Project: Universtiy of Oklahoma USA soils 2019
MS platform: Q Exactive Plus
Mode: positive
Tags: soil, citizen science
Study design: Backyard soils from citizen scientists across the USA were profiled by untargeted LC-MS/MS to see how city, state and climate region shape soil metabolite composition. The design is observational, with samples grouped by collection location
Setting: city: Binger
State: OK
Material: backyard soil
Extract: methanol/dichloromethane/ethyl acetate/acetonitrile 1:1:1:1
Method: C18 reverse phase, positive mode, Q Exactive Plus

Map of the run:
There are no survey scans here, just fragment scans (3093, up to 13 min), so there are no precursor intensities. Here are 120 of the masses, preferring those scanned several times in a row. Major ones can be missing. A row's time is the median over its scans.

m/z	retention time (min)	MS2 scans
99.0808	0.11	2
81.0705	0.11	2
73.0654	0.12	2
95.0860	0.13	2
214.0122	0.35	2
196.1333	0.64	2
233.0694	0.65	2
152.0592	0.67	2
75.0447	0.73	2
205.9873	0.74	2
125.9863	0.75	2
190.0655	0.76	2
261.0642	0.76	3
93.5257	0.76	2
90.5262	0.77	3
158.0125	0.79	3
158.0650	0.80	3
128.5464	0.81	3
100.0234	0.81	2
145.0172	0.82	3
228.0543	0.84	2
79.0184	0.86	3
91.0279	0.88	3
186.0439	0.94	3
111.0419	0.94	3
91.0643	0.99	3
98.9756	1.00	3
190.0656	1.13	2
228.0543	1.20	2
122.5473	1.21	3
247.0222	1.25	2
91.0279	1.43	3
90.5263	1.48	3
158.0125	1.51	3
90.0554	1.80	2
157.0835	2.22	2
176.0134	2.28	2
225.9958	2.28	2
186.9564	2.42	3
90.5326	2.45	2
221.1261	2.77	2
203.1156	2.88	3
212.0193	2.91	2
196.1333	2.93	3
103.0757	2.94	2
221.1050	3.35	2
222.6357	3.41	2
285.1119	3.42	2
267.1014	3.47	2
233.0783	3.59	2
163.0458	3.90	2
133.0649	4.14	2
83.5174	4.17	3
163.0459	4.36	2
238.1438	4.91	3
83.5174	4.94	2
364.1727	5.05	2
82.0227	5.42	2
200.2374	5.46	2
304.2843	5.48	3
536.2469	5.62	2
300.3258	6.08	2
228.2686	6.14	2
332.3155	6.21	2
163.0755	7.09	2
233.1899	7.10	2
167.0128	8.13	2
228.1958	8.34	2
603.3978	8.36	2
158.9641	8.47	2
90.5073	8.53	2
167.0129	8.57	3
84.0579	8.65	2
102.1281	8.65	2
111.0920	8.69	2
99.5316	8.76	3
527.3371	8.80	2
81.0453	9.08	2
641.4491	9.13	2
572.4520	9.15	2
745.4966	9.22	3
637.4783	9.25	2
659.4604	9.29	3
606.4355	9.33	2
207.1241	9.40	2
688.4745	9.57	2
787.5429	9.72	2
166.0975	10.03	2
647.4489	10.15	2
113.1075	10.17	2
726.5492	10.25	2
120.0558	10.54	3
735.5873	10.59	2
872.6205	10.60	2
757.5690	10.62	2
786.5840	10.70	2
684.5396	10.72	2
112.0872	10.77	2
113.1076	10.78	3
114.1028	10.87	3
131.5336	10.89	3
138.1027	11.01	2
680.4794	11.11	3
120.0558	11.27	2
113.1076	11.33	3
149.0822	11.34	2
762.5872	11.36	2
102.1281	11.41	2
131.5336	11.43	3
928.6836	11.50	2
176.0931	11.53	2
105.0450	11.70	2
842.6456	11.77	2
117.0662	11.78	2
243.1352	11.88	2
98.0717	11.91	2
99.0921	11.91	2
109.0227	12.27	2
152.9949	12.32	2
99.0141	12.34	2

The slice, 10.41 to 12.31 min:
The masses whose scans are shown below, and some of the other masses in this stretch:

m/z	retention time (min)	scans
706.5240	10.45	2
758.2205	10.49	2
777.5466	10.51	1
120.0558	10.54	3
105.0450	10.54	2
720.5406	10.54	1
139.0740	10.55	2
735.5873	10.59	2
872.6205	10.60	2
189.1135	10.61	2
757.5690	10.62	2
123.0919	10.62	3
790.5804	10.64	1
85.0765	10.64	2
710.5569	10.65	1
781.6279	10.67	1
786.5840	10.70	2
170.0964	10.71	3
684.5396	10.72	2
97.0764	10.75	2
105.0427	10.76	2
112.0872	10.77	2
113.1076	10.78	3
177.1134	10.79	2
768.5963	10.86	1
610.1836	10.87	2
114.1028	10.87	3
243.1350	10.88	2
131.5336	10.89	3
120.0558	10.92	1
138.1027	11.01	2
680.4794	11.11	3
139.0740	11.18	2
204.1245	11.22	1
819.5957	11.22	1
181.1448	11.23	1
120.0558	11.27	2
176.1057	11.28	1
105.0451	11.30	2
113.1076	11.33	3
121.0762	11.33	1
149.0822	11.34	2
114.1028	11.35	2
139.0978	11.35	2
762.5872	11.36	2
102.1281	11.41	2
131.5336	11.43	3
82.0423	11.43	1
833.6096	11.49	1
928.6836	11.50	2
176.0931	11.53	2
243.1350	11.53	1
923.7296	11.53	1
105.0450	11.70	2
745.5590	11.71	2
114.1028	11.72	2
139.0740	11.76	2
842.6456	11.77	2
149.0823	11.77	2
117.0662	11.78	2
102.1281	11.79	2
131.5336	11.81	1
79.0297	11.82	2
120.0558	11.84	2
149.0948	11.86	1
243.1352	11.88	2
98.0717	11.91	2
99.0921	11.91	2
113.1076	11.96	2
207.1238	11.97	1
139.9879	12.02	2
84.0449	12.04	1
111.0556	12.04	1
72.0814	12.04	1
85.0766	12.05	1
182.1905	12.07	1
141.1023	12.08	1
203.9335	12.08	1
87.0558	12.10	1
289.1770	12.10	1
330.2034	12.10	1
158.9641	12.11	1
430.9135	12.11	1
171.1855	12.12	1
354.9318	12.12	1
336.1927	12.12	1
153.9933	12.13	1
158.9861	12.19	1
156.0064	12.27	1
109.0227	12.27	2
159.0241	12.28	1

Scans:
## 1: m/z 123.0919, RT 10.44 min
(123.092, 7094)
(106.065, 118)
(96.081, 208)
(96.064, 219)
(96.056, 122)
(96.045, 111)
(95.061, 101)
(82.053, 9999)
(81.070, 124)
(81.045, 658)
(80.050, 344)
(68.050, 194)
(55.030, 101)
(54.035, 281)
Composition C7H11N2+; not identified further. Confidence 1.00.
Assigned peaks: m/z 81.045 C4H5N2+; m/z 123.092 C7H11N2+ precursor

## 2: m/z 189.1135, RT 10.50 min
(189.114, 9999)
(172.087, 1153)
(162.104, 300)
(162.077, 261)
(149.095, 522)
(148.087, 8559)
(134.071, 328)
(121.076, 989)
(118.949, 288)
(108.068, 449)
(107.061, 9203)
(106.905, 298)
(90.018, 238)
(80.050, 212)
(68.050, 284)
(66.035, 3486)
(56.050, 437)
Composition C10H13N4+; not identified further. Confidence 0.99.
Assigned peaks: m/z 56.050 C3H6N+; m/z 66.035 C4H4N+; m/z 107.061 C6H7N2+; m/z 121.076 C7H9N2+; m/z 148.087 C8H10N3+; m/z 172.087 C10H10N3+; m/z 189.114 C10H13N4+ precursor

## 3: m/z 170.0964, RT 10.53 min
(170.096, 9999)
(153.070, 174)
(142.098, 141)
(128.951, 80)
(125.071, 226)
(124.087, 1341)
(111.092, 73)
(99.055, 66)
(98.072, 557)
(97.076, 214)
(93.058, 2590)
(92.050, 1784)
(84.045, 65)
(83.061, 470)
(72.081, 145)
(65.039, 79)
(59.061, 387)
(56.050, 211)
Composition C12H12N+; not identified further. Confidence 1.00. Class: Benzene and substituted derivatives.
Assigned peaks: m/z 56.050 C3H6N+; m/z 92.050 C6H6N+; m/z 93.058 C6H7N+•; m/z 153.070 C12H9+; m/z 170.096 C12H12N+ precursor

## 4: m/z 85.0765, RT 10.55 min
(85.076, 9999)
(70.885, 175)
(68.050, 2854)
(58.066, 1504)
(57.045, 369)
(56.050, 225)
Composition C4H9N2+; not identified further. Confidence 1.00.
Assigned peaks: m/z 56.050 C3H6N+; m/z 57.045 C2H5N2+; m/z 58.066 C3H8N+; m/z 68.050 C4H6N+; m/z 85.076 C4H9N2+ precursor
Ranked candidates for C4H8N2 [M+H]+: 4-aminobutanenitrile, N#CCCCN (23%); 3,4-dihydro-2H-pyrrol-5-amine, NC1=NCCC1 (4%); none of these (73%)

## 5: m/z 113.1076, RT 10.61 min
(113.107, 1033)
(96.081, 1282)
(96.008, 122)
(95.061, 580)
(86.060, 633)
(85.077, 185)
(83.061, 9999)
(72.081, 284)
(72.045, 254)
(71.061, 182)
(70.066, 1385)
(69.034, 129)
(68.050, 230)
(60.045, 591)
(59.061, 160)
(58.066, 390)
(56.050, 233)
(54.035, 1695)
Likely formula C6H12N2 ([M+H]+, ion C6H13N2+). Confidence 0.96.
Assigned peaks: m/z 54.035 C3H4N+; m/z 70.066 C4H8N+; m/z 83.061 C4H7N2+; m/z 96.081 C6H10N+; m/z 113.107 C6H13N2+ precursor

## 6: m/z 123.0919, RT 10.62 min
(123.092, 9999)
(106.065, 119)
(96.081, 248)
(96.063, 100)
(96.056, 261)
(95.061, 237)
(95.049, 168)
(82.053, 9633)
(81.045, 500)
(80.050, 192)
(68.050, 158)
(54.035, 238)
Likely formula C7H10N2 ([M+H]+, ion C7H11N2+). Confidence 0.82.
Assigned peaks: m/z 81.045 C4H5N2+; m/z 123.092 C7H11N2+ precursor
Ranked candidates for C7H10N2 [M+H]+: N-prop-2-enyl-1H-pyrrol-2-amine, C=CCNc1ccc[nH]1 (26%); N-prop-2-enyl-1H-pyrrol-3-amine, C=CCNc1cc[nH]c1 (11%); N-prop-2-enylpyrrol-1-amine, C=CCNn1cccc1 (4%); none of these (59%)

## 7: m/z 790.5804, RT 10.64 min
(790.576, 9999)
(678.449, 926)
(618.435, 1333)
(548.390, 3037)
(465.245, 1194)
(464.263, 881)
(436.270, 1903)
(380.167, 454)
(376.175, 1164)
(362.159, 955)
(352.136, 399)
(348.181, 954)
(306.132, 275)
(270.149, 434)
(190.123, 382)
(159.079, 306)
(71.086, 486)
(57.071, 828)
Small ions: 71.086 C5H11+, 57.071 C4H9+.

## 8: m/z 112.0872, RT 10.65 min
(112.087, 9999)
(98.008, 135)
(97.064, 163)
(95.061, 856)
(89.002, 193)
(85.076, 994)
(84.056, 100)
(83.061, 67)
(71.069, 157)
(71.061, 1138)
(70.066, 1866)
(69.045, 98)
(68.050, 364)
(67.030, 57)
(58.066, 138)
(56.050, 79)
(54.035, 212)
Composition C5H10N3+; not identified further. Confidence 1.00.
Assigned peaks: m/z 54.035 C3H4N+; m/z 56.050 C3H6N+; m/z 58.066 C3H8N+; m/z 68.050 C4H6N+; m/z 69.045 C3H5N2+; m/z 70.066 C4H8N+; m/z 71.061 C3H7N2+; m/z 84.056 C3H6N3+; m/z 85.076 C4H9N2+; m/z 95.061 C5H7N2+; m/z 112.087 C5H10N3+ precursor

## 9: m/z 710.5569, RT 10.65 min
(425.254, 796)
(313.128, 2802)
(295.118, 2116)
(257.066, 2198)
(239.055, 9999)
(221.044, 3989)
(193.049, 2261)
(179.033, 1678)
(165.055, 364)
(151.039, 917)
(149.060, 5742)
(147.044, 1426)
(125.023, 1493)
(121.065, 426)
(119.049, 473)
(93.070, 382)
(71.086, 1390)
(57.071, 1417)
Small ions: 71.086 C5H11+, 57.071 C4H9+.

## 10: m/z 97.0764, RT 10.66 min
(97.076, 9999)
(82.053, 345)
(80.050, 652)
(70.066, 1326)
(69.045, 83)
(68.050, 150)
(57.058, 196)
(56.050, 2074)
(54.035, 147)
Composition C5H9N2+; not identified further. Confidence 1.00.
Assigned peaks: m/z 54.035 C3H4N+; m/z 56.050 C3H6N+; m/z 68.050 C4H6N+; m/z 70.066 C4H8N+; m/z 80.050 C5H6N+; m/z 97.076 C5H9N2+ precursor

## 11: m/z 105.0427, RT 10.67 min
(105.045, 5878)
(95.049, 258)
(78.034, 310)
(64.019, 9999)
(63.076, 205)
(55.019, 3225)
Composition C6H5N2+; not identified further. Confidence 0.91.
Assigned peaks: m/z 64.019 C4H2N+; m/z 105.045 C6H5N2+ precursor

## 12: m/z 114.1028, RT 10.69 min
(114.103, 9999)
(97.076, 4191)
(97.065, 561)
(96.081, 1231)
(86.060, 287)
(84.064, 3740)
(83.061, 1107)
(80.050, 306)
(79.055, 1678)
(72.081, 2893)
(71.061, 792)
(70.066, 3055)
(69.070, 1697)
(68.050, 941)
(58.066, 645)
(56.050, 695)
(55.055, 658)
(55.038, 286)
Composition C5H12N3+; not identified further. Confidence 0.99.
Assigned peaks: m/z 55.055 C4H7+; m/z 56.050 C3H6N+; m/z 58.066 C3H8N+; m/z 68.050 C4H6N+; m/z 70.066 C4H8N+; m/z 71.061 C3H7N2+; m/z 72.081 C4H10N+; m/z 83.061 C4H7N2+; m/z 97.076 C5H9N2+; m/z 114.103 C5H12N3+ precursor

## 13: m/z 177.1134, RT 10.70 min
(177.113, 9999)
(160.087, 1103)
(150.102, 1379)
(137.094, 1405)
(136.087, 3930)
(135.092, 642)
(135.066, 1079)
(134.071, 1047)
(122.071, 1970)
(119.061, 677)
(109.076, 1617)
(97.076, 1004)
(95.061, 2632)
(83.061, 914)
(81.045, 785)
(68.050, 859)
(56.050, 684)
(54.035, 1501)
Composition C9H13N4+; not identified further. Confidence 1.00.
Assigned peaks: m/z 54.035 C3H4N+; m/z 56.050 C3H6N+; m/z 68.050 C4H6N+; m/z 81.045 C4H5N2+; m/z 83.061 C4H7N2+; m/z 95.061 C5H7N2+; m/z 97.076 C5H9N2+; m/z 109.076 C6H9N2+; m/z 119.061 C7H7N2+; m/z 122.071 C6H8N3+; m/z 134.071 C7H8N3+; m/z 135.066 C6H7N4+; m/z 135.092 C8H11N2+; m/z 136.087 C7H10N3+; m/z 137.094 C7H11N3+•; m/z 150.102 C8H12N3+; m/z 160.087 C9H10N3+; m/z 177.113 C9H13N4+ precursor

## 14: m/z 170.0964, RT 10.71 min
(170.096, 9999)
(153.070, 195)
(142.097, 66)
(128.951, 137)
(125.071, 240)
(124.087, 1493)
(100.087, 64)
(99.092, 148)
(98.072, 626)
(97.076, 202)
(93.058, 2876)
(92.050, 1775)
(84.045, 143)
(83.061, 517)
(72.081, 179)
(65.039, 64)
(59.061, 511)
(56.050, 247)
Composition C12H12N+; not identified further. Confidence 1.00. Class: Benzene and substituted derivatives.
Assigned peaks: m/z 56.050 C3H6N+; m/z 92.050 C6H6N+; m/z 93.058 C6H7N+•; m/z 153.070 C12H9+; m/z 170.096 C12H12N+ precursor

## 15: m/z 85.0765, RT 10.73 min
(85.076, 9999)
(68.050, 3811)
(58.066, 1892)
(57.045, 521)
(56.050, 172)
Composition C4H9N2+; not identified further. Confidence 1.00.
Assigned peaks: m/z 56.050 C3H6N+; m/z 57.045 C2H5N2+; m/z 58.066 C3H8N+; m/z 68.050 C4H6N+; m/z 85.076 C4H9N2+ precursor
Ranked candidates for C4H8N2 [M+H]+: 4-aminobutanenitrile, N#CCCCN (23%); 3,4-dihydro-2H-pyrrol-5-amine, NC1=NCCC1 (4%); none of these (73%)

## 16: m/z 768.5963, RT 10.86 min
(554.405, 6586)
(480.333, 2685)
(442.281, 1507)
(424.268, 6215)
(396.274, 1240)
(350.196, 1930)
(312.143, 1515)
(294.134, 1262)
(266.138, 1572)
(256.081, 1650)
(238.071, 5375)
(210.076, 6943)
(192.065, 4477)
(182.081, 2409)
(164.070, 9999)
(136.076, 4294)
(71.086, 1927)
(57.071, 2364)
Small ions: 71.086 C5H11+, 57.071 C4H9+.

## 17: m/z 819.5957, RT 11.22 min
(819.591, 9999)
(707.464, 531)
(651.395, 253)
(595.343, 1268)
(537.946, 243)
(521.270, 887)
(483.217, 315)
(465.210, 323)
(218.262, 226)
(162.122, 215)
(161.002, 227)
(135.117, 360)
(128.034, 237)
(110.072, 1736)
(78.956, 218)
Small ions: 135.117 C10H15+, 128.034 C5H6NO3+.

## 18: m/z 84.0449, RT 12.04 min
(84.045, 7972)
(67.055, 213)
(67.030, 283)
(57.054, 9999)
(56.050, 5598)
Ion formula probably C4H6NO+. The call may need more than this one scan.

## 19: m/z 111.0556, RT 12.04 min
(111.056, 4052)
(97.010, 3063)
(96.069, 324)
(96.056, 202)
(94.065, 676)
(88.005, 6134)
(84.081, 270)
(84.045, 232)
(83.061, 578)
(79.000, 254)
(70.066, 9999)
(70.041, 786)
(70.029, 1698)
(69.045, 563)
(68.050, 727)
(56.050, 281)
Ion formula probably C5H7N2O+. May be an in-source fragment.

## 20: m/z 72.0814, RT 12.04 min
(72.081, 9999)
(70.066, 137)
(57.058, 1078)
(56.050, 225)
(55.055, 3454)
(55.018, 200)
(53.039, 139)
Ion formula probably C4H10N+. Confidence 0.87.
Assigned peaks: m/z 55.055 C4H7+; m/z 56.050 C3H6N+; m/z 72.081 C4H10N+ precursor

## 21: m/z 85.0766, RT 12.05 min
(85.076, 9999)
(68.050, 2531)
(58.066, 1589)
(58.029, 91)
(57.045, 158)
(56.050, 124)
Likely formula C4H8N2 ([M+H]+, ion C4H9N2+). Confidence 0.71.
Assigned peaks: m/z 56.050 C3H6N+; m/z 57.045 C2H5N2+; m/z 58.066 C3H8N+; m/z 68.050 C4H6N+; m/z 85.076 C4H9N2+ precursor
Ranked candidates for C4H8N2 [M+H]+: 4-aminobutanenitrile, N#CCCCN (6%); 2-methylpropane-1,3-diimine, CC(C=N)C=N (4%); none of these (90%)

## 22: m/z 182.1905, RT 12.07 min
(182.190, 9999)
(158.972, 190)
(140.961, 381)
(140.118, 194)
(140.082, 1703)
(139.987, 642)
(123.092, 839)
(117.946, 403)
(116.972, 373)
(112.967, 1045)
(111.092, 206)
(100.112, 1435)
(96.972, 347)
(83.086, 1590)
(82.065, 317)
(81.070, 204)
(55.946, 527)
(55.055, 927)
Composition C12H24N+; not identified further.

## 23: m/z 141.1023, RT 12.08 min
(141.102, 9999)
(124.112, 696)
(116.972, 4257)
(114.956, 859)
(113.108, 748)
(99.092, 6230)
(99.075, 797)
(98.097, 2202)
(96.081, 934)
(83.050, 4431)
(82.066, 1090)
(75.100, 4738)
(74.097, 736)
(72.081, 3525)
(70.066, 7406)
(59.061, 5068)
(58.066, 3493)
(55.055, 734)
Likely formula C7H12N2O ([M+H]+, ion C7H13N2O+). Confidence 0.86.
Assigned peaks: m/z 55.055 C4H7+; m/z 58.066 C3H8N+; m/z 59.061 C2H7N2+; m/z 70.066 C4H8N+; m/z 72.081 C4H10N+; m/z 74.097 C4H12N+; m/z 82.066 C5H8N+; m/z 83.050 C5H7O+; m/z 96.081 C6H10N+; m/z 98.097 C6H12N+; m/z 99.092 C5H11N2+; m/z 113.108 C6H13N2+; m/z 141.102 C7H13N2O+ precursor

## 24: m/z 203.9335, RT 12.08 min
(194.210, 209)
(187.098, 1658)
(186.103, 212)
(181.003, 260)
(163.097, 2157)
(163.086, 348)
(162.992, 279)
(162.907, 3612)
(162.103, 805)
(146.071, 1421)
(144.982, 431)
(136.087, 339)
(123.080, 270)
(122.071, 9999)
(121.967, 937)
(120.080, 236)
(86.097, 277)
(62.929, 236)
Reads as inorganic or metal-containing ion. A better scan would help confirm this. Confidence 0.78.

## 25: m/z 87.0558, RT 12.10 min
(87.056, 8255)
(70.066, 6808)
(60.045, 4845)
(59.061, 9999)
Likely formula C3H6N2O ([M+H]+, ion C3H7N2O+). Confidence 0.72.
Assigned peaks: m/z 59.061 C2H7N2+; m/z 60.045 C2H6NO+; m/z 87.056 C3H7N2O+ precursor
Ranked candidates for C3H6N2O [M+H]+: 2-methyl-1,3-oxazet-2-amine, CC1(N)N=CO1 (14%); 1-amino-3-methylaziridin-2-one, CC1C(=O)N1N (7%); 3-(methylamino)aziridin-2-one, CNC1NC1=O (7%); none of these (72%)

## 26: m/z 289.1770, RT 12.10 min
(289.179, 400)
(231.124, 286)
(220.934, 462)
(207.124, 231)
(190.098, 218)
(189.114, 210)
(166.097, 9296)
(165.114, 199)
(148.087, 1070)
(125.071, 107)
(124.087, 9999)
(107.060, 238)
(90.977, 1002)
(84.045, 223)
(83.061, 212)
Likely formula C14H20N6O ([M+H]+, ion C14H21N6O+). Confidence 0.88.
Assigned peaks: m/z 124.087 C6H10N3+; m/z 148.087 C8H10N3+; m/z 166.097 C8H12N3O+; m/z 289.179 C14H21N6O+ precursor

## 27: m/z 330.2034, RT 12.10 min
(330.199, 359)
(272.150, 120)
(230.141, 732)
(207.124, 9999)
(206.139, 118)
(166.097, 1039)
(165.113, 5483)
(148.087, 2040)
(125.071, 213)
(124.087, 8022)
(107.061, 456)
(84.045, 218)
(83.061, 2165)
Ion formula probably C16H24N7O+. This ion alone may not settle the call. Confidence 0.81.
Assigned peaks: m/z 83.061 C4H7N2+; m/z 107.061 C6H7N2+; m/z 124.087 C6H10N3+; m/z 148.087 C8H10N3+; m/z 165.113 C8H13N4+; m/z 166.097 C8H12N3O+; m/z 207.124 C10H15N4O+; m/z 230.141 C12H16N5+

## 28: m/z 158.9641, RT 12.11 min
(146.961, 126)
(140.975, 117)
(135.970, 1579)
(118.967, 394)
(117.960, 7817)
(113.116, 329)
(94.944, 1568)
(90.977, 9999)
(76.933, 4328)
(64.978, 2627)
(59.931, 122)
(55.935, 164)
Reads as salt cluster ion. Confidence 0.80.

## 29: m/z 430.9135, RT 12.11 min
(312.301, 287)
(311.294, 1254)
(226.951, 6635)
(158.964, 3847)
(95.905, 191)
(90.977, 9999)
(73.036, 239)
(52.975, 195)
Reads as salt cluster ion. Confidence 0.80.

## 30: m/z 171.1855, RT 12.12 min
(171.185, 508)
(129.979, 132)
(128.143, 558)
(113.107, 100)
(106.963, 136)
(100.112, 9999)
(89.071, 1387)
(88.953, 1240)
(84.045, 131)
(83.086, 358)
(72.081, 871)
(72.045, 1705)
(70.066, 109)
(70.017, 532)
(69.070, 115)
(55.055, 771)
Likely formula C10H22N2 ([M+H]+, ion C10H23N2+). Confidence 0.88.
Assigned peaks: m/z 55.055 C4H7+; m/z 72.081 C4H10N+; m/z 100.112 C6H14N+; m/z 128.143 C8H18N+; m/z 171.185 C10H23N2+ precursor

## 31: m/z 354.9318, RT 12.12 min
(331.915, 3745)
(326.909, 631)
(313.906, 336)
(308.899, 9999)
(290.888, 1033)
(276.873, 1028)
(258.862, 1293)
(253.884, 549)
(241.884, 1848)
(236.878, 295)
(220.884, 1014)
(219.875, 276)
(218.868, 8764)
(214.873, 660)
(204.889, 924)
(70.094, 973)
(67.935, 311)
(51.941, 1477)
Reads as inorganic or metal-containing ion. Confidence 0.80.

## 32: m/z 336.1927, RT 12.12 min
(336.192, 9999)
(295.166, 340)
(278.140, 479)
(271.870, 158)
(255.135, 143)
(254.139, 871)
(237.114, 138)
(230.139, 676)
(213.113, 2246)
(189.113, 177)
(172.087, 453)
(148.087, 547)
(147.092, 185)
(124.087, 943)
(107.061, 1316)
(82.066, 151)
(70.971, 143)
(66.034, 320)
Likely formula C18H21N7 ([M+H]+, ion C18H22N7+). Confidence 0.87.
Assigned peaks: m/z 66.034 C4H4N+; m/z 82.066 C5H8N+; m/z 107.061 C6H7N2+; m/z 124.087 C6H10N3+; m/z 147.092 C9H11N2+; m/z 148.087 C8H10N3+; m/z 172.087 C10H10N3+; m/z 189.113 C10H13N4+; m/z 213.113 C12H13N4+; m/z 230.139 C12H16N5+; m/z 237.114 C14H13N4+; m/z 254.139 C14H16N5+; m/z 255.135 C13H15N6+; m/z 278.140 C16H16N5+; m/z 295.166 C16H19N6+; m/z 336.192 C18H22N7+ precursor

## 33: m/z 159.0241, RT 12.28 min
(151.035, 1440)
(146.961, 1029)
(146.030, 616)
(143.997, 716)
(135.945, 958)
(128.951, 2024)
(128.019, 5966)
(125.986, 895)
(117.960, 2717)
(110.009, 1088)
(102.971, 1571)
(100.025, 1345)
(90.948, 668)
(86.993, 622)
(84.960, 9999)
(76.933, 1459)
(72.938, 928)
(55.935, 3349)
Reads as inorganic or metal-containing ion. Confidence 0.80.

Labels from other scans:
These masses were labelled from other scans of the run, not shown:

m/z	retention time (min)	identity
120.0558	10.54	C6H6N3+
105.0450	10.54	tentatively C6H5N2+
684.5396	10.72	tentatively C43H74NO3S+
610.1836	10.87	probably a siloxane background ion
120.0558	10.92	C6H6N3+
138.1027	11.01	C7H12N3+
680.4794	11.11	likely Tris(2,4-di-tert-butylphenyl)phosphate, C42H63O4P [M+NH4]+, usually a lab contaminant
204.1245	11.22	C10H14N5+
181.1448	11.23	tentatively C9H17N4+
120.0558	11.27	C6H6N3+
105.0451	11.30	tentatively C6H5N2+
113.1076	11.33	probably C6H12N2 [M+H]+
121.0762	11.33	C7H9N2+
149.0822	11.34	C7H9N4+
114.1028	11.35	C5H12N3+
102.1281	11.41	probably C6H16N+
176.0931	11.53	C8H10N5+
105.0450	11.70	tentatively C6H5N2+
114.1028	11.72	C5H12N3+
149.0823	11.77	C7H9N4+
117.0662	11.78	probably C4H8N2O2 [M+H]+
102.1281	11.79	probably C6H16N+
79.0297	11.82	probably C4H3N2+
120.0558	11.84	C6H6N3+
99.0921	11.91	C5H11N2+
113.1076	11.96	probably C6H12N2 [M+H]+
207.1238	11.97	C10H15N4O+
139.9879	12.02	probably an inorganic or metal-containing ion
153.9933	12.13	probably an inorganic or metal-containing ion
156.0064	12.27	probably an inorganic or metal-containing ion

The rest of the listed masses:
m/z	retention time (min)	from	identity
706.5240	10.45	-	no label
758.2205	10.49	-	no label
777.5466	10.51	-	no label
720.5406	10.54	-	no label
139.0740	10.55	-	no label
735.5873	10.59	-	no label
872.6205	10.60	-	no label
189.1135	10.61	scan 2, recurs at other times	C10H13N4+ (perhaps background, or a peak's tail)
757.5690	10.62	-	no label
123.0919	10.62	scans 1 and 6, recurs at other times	probably C7H10N2 [M+H]+ (perhaps background, or a peak's tail)
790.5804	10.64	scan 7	no label
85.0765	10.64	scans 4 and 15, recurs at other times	C4H9N2+ (perhaps background, or a peak's tail)
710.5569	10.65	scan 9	no label
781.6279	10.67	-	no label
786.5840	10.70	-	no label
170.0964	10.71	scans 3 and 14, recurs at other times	C12H12N+ (perhaps background, or a peak's tail)
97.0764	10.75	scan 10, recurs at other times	C5H9N2+ (perhaps background, or a peak's tail)
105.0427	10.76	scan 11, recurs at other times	C6H5N2+ (perhaps background, or a peak's tail)
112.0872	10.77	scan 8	C5H10N3+
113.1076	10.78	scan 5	probably C6H12N2 [M+H]+
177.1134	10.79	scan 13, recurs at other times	C9H13N4+ (perhaps background, or a peak's tail)
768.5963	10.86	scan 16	no label
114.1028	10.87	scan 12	C5H12N3+
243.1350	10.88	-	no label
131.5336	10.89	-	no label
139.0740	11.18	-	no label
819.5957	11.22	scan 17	no label
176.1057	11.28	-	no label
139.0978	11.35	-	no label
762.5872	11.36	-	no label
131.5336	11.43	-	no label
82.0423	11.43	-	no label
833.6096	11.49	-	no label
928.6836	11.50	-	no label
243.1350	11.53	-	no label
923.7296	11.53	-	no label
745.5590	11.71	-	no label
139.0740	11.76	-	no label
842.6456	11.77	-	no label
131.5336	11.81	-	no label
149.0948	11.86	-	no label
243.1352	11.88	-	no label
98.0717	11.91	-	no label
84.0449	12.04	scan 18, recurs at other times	tentatively C4H6NO+ (perhaps background, or a peak's tail)
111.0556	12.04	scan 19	tentatively C5H7N2O+
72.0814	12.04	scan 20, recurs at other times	tentatively C4H10N+ (perhaps background, or a peak's tail)
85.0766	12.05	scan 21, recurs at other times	probably C4H8N2 [M+H]+ (perhaps background, or a peak's tail)
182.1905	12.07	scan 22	probably C12H24N+
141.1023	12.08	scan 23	probably C7H12N2O [M+H]+
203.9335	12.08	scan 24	probably an inorganic or metal-containing ion
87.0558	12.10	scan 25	probably C3H6N2O [M+H]+
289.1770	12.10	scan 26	probably C14H20N6O [M+H]+
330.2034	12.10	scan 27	tentatively C16H24N7O+
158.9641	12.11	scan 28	probably a salt cluster ion
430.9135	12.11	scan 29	probably a salt cluster ion
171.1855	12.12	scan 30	probably C10H22N2 [M+H]+
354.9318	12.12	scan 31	probably an inorganic or metal-containing ion
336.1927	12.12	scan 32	probably C18H21N7 [M+H]+
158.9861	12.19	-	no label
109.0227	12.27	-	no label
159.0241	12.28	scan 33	probably an inorganic or metal-containing ion